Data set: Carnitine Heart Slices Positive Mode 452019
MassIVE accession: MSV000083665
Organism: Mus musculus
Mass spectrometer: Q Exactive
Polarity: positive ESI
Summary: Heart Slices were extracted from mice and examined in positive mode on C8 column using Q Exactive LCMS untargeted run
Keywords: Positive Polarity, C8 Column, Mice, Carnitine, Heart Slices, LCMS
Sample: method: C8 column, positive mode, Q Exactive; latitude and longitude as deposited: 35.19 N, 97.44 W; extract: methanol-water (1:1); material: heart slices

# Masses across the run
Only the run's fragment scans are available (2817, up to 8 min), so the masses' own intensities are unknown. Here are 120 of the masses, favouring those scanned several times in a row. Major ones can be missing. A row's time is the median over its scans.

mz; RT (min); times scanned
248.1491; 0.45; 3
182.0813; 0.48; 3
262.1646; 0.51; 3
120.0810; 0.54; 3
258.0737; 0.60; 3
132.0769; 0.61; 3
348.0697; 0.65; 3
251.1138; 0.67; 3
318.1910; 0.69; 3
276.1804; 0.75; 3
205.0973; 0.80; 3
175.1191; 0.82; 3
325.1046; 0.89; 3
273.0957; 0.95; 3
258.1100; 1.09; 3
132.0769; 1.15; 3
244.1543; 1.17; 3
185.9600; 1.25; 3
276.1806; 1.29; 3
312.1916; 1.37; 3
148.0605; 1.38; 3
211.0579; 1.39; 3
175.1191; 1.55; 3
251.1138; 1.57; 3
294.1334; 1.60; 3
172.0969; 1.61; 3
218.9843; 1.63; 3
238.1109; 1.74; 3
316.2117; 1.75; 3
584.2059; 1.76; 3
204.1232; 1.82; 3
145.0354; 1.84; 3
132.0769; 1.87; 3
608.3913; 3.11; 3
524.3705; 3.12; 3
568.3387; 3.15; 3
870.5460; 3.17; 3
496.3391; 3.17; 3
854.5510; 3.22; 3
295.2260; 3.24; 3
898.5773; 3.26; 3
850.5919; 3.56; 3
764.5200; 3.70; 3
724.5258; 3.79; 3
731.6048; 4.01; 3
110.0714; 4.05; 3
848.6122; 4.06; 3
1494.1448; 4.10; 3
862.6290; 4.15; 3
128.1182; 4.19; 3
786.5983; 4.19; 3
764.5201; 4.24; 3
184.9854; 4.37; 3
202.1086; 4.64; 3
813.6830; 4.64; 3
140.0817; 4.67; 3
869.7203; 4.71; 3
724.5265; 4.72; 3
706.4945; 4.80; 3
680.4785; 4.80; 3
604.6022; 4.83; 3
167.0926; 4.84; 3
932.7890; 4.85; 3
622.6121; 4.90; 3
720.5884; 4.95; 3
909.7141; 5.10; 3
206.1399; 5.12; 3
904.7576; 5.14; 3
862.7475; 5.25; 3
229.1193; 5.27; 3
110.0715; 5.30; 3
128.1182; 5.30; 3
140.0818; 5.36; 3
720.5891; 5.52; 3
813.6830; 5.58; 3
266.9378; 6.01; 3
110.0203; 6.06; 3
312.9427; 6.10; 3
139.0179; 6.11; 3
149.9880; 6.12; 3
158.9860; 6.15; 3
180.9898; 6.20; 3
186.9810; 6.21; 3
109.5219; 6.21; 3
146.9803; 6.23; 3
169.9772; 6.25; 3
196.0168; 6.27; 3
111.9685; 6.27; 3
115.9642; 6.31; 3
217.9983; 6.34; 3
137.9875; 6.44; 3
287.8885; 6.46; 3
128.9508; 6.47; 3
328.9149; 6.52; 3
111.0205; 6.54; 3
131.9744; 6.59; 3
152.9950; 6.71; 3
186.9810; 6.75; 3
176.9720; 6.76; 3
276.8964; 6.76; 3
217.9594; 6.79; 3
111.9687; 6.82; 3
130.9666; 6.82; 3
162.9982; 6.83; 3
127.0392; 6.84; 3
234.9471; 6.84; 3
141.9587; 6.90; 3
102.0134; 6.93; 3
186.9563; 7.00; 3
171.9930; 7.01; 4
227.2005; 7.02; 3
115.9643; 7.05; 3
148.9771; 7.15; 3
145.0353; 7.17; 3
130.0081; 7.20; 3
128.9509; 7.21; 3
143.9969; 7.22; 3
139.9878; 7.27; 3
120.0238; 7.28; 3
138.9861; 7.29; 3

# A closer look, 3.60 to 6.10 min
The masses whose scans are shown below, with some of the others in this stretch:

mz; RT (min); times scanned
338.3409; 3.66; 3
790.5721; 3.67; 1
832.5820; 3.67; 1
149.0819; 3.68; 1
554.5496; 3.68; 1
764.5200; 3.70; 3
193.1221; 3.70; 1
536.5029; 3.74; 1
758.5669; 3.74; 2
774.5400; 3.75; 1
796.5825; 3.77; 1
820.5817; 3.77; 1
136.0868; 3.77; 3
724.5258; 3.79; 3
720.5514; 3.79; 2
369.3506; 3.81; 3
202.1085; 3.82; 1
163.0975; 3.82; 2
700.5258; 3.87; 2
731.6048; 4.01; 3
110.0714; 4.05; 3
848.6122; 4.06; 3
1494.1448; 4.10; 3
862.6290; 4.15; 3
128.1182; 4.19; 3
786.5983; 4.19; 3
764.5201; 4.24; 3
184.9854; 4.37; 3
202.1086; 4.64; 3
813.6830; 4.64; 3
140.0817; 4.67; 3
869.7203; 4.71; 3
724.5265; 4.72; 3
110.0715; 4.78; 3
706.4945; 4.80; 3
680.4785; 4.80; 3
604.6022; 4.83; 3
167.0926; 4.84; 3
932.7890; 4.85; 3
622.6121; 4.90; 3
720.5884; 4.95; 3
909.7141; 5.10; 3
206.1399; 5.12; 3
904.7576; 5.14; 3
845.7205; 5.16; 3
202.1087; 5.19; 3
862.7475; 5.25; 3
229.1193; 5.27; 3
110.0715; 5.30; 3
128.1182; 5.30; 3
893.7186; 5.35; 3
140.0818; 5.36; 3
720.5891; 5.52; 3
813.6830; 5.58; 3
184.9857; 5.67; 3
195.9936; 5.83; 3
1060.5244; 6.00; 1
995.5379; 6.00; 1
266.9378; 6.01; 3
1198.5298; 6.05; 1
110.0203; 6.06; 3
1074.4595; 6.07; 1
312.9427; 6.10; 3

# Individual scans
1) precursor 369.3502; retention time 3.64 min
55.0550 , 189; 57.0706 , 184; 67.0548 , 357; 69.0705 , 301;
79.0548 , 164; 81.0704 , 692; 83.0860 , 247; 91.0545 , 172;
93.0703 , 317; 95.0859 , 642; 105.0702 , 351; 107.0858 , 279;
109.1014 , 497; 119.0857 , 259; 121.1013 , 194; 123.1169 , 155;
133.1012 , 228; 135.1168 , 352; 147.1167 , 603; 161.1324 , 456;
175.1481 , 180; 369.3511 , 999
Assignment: The ion is C27H45+. Estimated probability 1.00.
Peak assignments: 369.3511 = precursor | 175.1481 = C13H19+ loss of C14H26 | 161.1324 = C12H17+ | 147.1167 = C11H15+ | 135.1168 = C10H15+ | 133.1012 = C10H13+ | 123.1169 = C9H15+ | 121.1013 = C9H13+ | 119.0857 = C9H11+ | 109.1014 = C8H13+ | 107.0858 = C8H11+ | 105.0702 = C8H9+ | 95.0859 = C7H11+ | 93.0703 = C7H9+ | 91.0545 = C7H7+ | 83.0860 = C6H11+ | 81.0704 = C6H9+ | 79.0548 = C6H7+ | 69.0705 = C5H9+ | 67.0548 = C5H7+ | 57.0706 = C4H9+ | 55.0550 = C4H7+

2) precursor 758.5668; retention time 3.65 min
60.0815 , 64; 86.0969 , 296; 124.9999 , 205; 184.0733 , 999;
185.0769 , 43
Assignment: Fragments are those of a phosphatidylcholine. Mass fits PC 34:2, C42H80NO8P, as [M+H]+.
Peak assignments: 124.9999 = C2H6O4P+ | 86.0969 = C5H12N+ | 60.0815 = C3H10N+

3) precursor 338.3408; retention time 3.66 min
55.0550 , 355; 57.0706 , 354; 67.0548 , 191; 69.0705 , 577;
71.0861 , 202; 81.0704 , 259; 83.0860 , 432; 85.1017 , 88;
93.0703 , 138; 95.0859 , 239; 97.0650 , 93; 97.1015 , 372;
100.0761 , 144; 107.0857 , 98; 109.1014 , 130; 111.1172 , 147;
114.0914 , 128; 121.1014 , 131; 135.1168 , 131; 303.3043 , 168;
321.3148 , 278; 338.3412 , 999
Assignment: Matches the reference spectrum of FA 22:1 amide: C22H43NO, ion [M+H]+. Double-bond position and branching are not determined. Belongs to fatty acid amide.
Peak assignments: 338.3412 = precursor | 321.3148 = C22H41O+ loss of NH3 | 303.3043 = C22H39+ loss of H2O + NH3 | 135.1168 = C10H15+ | 121.1014 = C9H13+ | 114.0914 = C6H12NO+ | 111.1172 = C8H15+ | 109.1014 = C8H13+ | 107.0857 = C8H11+ | 100.0761 = C5H10NO+ | 97.1015 = C7H13+ | 97.0650 = C6H9O+ | 95.0859 = C7H11+ | 93.0703 = C7H9+ | 85.1017 = C6H13+ | 83.0860 = C6H11+ | 81.0704 = C6H9+ | 71.0861 = C5H11+ | 69.0705 = C5H9+ | 67.0548 = C5H7+ | 57.0706 = C4H9+ | 55.0550 = C4H7+

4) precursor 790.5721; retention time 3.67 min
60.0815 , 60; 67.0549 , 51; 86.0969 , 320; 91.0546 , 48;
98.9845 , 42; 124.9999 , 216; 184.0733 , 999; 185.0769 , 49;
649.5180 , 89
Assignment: Lipid: PC O-38:7 (C46H80NO7P, [M+H]+).
Peak assignments: 124.9999 = C2H6O4P+ | 98.9845 = H4O4P+ | 91.0546 = C7H7+ | 86.0969 = C5H12N+ | 67.0549 = C5H7+ | 60.0815 = C3H10N+

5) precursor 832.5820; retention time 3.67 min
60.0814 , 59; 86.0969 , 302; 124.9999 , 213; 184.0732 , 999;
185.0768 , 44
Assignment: Lipid: PC 40:7 (C48H82NO8P, [M+H]+).
Peak assignments: 124.9999 = C2H6O4P+ | 86.0969 = C5H12N+ | 60.0814 = C3H10N+

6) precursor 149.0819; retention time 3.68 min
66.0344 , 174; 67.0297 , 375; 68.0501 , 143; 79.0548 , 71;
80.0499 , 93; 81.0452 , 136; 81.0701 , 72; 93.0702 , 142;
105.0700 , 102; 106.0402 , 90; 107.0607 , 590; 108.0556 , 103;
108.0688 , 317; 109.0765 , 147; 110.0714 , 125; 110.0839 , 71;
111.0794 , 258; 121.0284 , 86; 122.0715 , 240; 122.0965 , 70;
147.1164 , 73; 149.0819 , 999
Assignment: The ion is C7H9N4+. Estimated probability 0.99.
Peak assignments: 149.0819 = precursor | 122.0715 = C6H8N3+ loss of HCN | 110.0714 = C5H8N3+ loss of C2HN | 109.0765 = C6H9N2+ loss of CN2 | 108.0688 = C6H8N2+• | 108.0556 = C5H6N3+ loss of C2H3N | 107.0607 = C6H7N2+ loss of CH2N2 | 106.0402 = C5H4N3+ loss of C2H5N | 81.0452 = C4H5N2+ loss of C3H4N2 | 80.0499 = C5H6N+ loss of C2H3N3 | 68.0501 = C4H6N+ loss of C3H3N3 | 67.0297 = C3H3N2+ loss of C4H6N2 | 66.0344 = C4H4N+ loss of C3H5N3

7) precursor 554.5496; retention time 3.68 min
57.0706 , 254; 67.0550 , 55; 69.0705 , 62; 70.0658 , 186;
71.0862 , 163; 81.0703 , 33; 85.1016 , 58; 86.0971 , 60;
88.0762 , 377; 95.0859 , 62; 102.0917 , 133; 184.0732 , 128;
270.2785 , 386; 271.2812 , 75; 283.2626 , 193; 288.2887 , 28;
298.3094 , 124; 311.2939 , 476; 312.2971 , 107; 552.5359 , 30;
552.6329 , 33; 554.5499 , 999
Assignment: The ion is C35H72NO3+. Estimated probability 0.99.
Peak assignments: 554.5499 = precursor | 311.2939 = C20H39O2+ | 283.2626 = C18H35O2+ | 270.2785 = C17H36NO+ | 95.0859 = C7H11+ | 85.1016 = C6H13+ | 81.0703 = C6H9+ | 71.0862 = C5H11+ | 69.0705 = C5H9+ | 67.0550 = C5H7+ | 57.0706 = C4H9+

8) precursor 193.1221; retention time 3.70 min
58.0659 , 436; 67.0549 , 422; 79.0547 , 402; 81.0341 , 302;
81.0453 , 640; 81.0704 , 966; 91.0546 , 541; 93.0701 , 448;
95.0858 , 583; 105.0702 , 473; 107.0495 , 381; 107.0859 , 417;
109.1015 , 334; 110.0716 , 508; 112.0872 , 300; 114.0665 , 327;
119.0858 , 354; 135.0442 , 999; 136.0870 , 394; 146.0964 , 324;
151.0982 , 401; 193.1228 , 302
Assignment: The ion is C12H17O2+. Estimated probability 0.98.
Peak assignments: 193.1228 = precursor | 135.0442 = C8H7O2+ loss of C4H10 | 119.0858 = C9H11+ loss of C3H6O2 | 109.1015 = C8H13+ loss of C4H4O2 | 107.0859 = C8H11+ loss of C4H6O2 | 107.0495 = C7H7O+ loss of C5H10O | 105.0702 = C8H9+ loss of C4H8O2 | 95.0858 = C7H11+ loss of C5H6O2 | 93.0701 = C7H9+ loss of C5H8O2 | 91.0546 = C7H7+ loss of C5H10O2 | 81.0704 = C6H9+ loss of C6H8O2 | 81.0341 = C5H5O+ loss of C7H12O | 79.0547 = C6H7+ loss of C6H10O2 | 67.0549 = C5H7+ loss of C7H10O2

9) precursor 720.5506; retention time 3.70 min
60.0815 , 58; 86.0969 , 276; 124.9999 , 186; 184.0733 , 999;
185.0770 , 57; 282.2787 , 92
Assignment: Level 3: PC 31:0 | C39H78NO8P | [M+H]+. Only the total of carbons and double bonds is known.
Peak assignments: 282.2787 = C18H36NO+ | 124.9999 = C2H6O4P+ | 86.0969 = C5H12N+ | 60.0815 = C3H10N+

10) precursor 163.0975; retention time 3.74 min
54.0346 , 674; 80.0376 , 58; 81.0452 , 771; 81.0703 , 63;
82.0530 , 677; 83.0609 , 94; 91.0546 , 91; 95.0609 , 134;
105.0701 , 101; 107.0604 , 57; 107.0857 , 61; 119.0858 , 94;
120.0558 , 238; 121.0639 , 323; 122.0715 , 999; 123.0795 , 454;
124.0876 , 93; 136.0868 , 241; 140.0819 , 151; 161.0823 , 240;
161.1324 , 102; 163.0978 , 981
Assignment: The ion is C8H11N4+. Estimated probability 1.00.
Peak assignments: 163.0978 = precursor | 136.0868 = C7H10N3+ loss of HCN | 124.0876 = C6H10N3+ loss of C2HN | 123.0795 = C6H9N3+• | 122.0715 = C6H8N3+ loss of C2H3N | 121.0639 = C6H7N3+• | 120.0558 = C6H6N3+ loss of C2H5N | 107.0604 = C6H7N2+ loss of C2H4N2 | 95.0609 = C5H7N2+ loss of C3H4N2 | 83.0609 = C4H7N2+ loss of C4H4N2 | 81.0703 = C6H9+ loss of C2H2N4 | 81.0452 = C4H5N2+ loss of C4H6N2 | 54.0346 = C3H4N+ loss of C5H7N3

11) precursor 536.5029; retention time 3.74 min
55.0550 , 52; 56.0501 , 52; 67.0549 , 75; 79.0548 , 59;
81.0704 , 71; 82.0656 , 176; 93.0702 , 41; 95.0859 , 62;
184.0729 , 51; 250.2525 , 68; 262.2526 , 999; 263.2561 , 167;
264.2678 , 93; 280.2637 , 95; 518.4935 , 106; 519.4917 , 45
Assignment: Ion C34H66NO3+, likely [M+H]+ of C34H65NO3; structure open. Estimated probability 0.99. Likely class: Sphingolipids.
Peak assignments: 518.4935 = C34H64NO2+ loss of H2O | 280.2637 = C18H34NO+ | 262.2526 = C18H32N+ | 250.2525 = C17H32N+ | 95.0859 = C7H11+ | 93.0702 = C7H9+ | 82.0656 = C5H8N+ | 81.0704 = C6H9+ | 79.0548 = C6H7+ | 67.0549 = C5H7+ | 56.0501 = C3H6N+ | 55.0550 = C4H7+

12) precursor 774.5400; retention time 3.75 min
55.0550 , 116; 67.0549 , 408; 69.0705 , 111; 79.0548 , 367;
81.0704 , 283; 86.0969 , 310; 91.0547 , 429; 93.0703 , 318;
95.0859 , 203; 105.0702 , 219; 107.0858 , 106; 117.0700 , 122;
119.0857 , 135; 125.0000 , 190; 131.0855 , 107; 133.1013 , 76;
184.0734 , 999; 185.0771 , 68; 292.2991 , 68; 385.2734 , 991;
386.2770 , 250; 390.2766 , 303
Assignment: The ion is C45H77NO7P+. Estimated probability 0.94. Likely class: Glycerophospholipids.
Peak assignments: 390.2766 = C20H41NO4P+ | 133.1013 = C10H13+ | 131.0855 = C10H11+ | 125.0000 = C2H6O4P+ | 119.0857 = C9H11+ | 117.0700 = C9H9+ | 107.0858 = C8H11+ | 105.0702 = C8H9+ | 95.0859 = C7H11+ | 93.0703 = C7H9+ | 91.0547 = C7H7+ | 86.0969 = C5H12N+ | 81.0704 = C6H9+ | 79.0548 = C6H7+ | 69.0705 = C5H9+ | 67.0549 = C5H7+ | 55.0550 = C4H7+

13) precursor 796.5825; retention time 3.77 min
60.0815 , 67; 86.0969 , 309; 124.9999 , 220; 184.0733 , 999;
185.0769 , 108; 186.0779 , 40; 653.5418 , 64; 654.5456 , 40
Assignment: The ion is C45H83NO8P+. Estimated probability 0.94. Likely class: Glycerophospholipids.
Peak assignments: 124.9999 = C2H6O4P+ | 86.0969 = C5H12N+ | 60.0815 = C3H10N+

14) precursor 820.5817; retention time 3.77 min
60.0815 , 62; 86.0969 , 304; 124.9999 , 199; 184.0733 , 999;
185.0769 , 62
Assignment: The ion is C47H83NO8P+. Estimated probability 0.99. Likely class: Glycerophospholipids.
Peak assignments: 124.9999 = C2H6O4P+ | 86.0969 = C5H12N+ | 60.0815 = C3H10N+

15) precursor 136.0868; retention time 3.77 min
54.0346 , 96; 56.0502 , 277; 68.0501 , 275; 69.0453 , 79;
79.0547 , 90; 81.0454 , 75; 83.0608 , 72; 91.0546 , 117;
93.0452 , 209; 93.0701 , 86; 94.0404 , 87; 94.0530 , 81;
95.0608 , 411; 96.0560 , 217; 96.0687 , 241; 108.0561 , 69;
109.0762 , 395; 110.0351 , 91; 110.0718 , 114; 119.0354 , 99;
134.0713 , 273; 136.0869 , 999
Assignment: The ion is C7H10N3+. Estimated probability 1.00.
Peak assignments: 136.0869 = precursor | 110.0718 = C5H8N3+ loss of C2H2 | 109.0762 = C6H9N2+ loss of HCN | 108.0561 = C5H6N3+ loss of C2H4 | 96.0560 = C4H6N3+ loss of C3H4 | 95.0608 = C5H7N2+ loss of C2H3N | 94.0530 = C5H6N2+• | 94.0404 = C4H4N3+ loss of C3H6 | 93.0452 = C5H5N2+ loss of C2H5N | 83.0608 = C4H7N2+ loss of C3H3N | 81.0454 = C4H5N2+ loss of C3H5N | 79.0547 = C6H7+ loss of CH3N3 | 69.0453 = C3H5N2+ loss of C4H5N | 68.0501 = C4H6N+ loss of C3H4N2 | 56.0502 = C3H6N+ loss of C4H4N2 | 54.0346 = C3H4N+ loss of C4H6N2

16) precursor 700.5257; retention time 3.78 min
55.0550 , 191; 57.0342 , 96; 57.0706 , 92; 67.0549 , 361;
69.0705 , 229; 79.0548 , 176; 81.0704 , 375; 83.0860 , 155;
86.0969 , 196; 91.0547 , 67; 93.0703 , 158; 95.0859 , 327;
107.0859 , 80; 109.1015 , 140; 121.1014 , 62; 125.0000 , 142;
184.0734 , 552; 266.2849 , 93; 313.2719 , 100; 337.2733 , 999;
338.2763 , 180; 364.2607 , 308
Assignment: The ion is C39H75NO7P+. Estimated probability 1.00. Likely class: Glycerophospholipids.
Peak assignments: 364.2607 = C18H39NO4P+ | 337.2733 = C21H37O3+ | 266.2849 = C18H36N+ | 125.0000 = C2H6O4P+ | 121.1014 = C9H13+ | 109.1015 = C8H13+ | 107.0859 = C8H11+ | 95.0859 = C7H11+ | 93.0703 = C7H9+ | 91.0547 = C7H7+ | 86.0969 = C5H12N+ | 83.0860 = C6H11+ | 81.0704 = C6H9+ | 79.0548 = C6H7+ | 69.0705 = C5H9+ | 67.0549 = C5H7+ | 57.0706 = C4H9+ | 57.0342 = C3H5O+ | 55.0550 = C4H7+

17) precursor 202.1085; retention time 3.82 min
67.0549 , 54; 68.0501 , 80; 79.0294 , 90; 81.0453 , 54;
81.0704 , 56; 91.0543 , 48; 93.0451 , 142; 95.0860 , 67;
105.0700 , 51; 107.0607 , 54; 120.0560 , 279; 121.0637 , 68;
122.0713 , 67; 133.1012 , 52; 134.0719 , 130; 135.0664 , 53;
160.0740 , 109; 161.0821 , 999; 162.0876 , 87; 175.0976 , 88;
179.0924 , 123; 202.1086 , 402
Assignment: The ion is C10H12N5+. Estimated probability 0.99.
Peak assignments: 202.1086 = precursor | 175.0976 = C9H11N4+ loss of HCN | 161.0821 = C8H9N4+ loss of C2H3N | 160.0740 = C8H8N4+• | 135.0664 = C6H7N4+ loss of C4H5N | 134.0719 = C7H8N3+ loss of C3H4N2 | 122.0713 = C6H8N3+ loss of C4H4N2 | 120.0560 = C6H6N3+ loss of C4H6N2 | 107.0607 = C6H7N2+ loss of C4H5N3 | 93.0451 = C5H5N2+ loss of C5H7N3 | 91.0543 = C7H7+ loss of C3H5N5 | 81.0704 = C6H9+ loss of C4H3N5 | 81.0453 = C4H5N2+ loss of C6H7N3 | 79.0294 = C4H3N2+ loss of C6H9N3 | 68.0501 = C4H6N+ loss of C6H6N4 | 67.0549 = C5H7+ loss of C5H5N5

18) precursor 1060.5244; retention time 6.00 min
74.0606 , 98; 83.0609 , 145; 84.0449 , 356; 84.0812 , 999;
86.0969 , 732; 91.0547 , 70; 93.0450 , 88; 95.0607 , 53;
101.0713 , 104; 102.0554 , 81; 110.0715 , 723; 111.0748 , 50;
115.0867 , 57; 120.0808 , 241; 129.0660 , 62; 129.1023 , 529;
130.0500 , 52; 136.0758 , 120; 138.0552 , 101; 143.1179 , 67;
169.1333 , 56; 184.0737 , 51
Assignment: Small ions: 130.0500 C5H8NO3+, 129.0660 C5H9N2O2+, 120.0808 C8H10N+, 115.0867 C5H11N2O+, 110.0715 C5H8N3+, 102.0554 C4H8NO2+, 101.0713 C4H9N2O+, 95.0607 C5H7N2+, 93.0450 C5H5N2+, 91.0547 C7H7+, 86.0969 C5H12N+, 84.0812 C5H10N+, 84.0449 C4H6NO+, 83.0609 C4H7N2+, 74.0606 C3H8NO+.

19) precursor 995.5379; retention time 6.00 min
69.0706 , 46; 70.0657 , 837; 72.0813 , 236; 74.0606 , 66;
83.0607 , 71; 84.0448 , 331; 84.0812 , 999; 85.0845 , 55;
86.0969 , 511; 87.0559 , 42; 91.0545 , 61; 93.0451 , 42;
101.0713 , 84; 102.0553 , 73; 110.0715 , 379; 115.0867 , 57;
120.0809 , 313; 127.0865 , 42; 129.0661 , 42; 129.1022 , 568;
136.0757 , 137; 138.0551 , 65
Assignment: Small ions: 120.0809 C8H10N+, 115.0867 C5H11N2O+, 110.0715 C5H8N3+, 102.0553 C4H8NO2+, 101.0713 C4H9N2O+, 91.0545 C7H7+, 86.0969 C5H12N+, 84.0812 C5H10N+, 84.0448 C4H6NO+, 83.0607 C4H7N2+, 74.0606 C3H8NO+, 72.0813 C4H10N+, 70.0657 C4H8N+.

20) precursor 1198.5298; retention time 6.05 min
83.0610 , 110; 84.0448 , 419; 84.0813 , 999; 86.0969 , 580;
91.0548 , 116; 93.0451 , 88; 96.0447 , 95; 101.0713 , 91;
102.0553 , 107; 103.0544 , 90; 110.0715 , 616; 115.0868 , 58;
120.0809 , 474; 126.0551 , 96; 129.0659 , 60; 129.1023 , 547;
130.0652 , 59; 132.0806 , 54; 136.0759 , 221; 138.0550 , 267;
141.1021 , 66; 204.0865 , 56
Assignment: Small ions: 132.0806 C9H10N+, 130.0652 C9H8N+, 129.0659 C5H9N2O2+, 120.0809 C8H10N+, 115.0868 C5H11N2O+, 110.0715 C5H8N3+, 103.0544 C8H7+, 102.0553 C4H8NO2+, 101.0713 C4H9N2O+, 96.0447 C5H6NO+, 93.0451 C5H5N2+, 91.0548 C7H7+, 86.0969 C5H12N+, 84.0813 C5H10N+, 84.0448 C4H6NO+, 83.0610 C4H7N2+.

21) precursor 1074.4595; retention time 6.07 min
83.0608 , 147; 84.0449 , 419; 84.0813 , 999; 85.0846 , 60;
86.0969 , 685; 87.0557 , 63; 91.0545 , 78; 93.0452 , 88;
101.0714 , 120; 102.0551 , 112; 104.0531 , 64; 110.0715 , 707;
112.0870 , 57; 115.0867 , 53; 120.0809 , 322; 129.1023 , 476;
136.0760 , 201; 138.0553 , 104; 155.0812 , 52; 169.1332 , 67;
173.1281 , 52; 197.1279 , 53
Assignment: Small ions: 138.0553 C7H8NO2+, 136.0760 C8H10NO+, 120.0809 C8H10N+, 115.0867 C5H11N2O+, 112.0870 C5H10N3+, 110.0715 C5H8N3+, 102.0551 C4H8NO2+, 101.0714 C4H9N2O+, 93.0452 C5H5N2+, 91.0545 C7H7+, 87.0557 C3H7N2O+, 86.0969 C5H12N+, 84.0813 C5H10N+, 84.0449 C4H6NO+, 83.0608 C4H7N2+.

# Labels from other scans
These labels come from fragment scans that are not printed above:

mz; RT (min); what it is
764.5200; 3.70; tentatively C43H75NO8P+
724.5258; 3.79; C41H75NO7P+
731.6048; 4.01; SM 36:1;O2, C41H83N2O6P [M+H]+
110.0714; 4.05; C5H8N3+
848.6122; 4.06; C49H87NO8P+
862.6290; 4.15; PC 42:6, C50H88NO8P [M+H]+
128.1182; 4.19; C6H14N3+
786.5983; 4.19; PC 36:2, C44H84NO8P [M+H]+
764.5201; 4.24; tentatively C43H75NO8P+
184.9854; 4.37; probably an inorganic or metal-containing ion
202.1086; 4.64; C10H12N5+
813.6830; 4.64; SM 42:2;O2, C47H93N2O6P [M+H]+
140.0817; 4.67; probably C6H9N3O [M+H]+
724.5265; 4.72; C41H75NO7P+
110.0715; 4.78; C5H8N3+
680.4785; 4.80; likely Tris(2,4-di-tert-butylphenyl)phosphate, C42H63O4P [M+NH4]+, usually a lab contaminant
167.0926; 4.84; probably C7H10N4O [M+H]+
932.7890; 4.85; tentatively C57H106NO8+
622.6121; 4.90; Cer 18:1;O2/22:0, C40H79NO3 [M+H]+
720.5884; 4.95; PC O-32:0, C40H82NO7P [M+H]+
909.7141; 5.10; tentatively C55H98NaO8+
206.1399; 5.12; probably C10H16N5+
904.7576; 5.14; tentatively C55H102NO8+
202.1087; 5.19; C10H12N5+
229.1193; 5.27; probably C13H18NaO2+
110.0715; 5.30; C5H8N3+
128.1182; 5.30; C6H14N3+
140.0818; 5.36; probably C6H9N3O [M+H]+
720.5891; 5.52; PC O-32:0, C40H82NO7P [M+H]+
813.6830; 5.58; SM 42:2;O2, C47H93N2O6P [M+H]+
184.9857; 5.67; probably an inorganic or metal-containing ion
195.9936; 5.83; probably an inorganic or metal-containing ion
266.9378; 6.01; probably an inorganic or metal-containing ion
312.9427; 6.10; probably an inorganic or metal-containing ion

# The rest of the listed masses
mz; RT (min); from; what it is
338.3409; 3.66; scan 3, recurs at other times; putatively FA 22:1 amide, C22H43NO [M+H]+, usually a lab contaminant (perhaps background, or a peak's tail)
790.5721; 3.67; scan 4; PC O-38:7, C46H80NO7P [M+H]+
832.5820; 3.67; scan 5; PC 40:7, C48H82NO8P [M+H]+
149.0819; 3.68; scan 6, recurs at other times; C7H9N4+ (perhaps background, or a peak's tail)
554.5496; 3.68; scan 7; C35H72NO3+
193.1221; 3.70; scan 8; C12H17O2+
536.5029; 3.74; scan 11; probably C34H65NO3 [M+H]+
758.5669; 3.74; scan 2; PC 34:2, C42H80NO8P [M+H]+
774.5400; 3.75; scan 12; C45H77NO7P+
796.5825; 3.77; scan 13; C45H83NO8P+
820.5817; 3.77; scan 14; C47H83NO8P+
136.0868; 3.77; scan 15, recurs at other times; C7H10N3+ (perhaps background, or a peak's tail)
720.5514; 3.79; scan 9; PC 31:0, C39H78NO8P [M+H]+
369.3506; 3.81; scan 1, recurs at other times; C27H45+ (perhaps background, or a peak's tail)
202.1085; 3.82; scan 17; C10H12N5+
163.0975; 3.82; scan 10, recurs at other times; C8H11N4+ (perhaps background, or a peak's tail)
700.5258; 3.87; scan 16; C39H75NO7P+
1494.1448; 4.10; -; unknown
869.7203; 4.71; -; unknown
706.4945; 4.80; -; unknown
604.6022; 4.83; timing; probably [M+H-H2O]+ of the molecule that gives 622.6121 (Cer 18:1;O2/22:0)
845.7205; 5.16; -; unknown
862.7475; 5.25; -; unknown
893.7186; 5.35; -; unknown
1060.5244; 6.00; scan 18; unknown
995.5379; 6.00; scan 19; unknown
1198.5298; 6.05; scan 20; unknown
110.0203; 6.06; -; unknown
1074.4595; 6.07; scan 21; unknown

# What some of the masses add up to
- At 4.90 min, 2 masses probably come from one molecule, Cer 18:1;O2/22:0 (C40H79NO3): 622.6121 [M+H]+ and 604.6022 [M+H-H2O]+.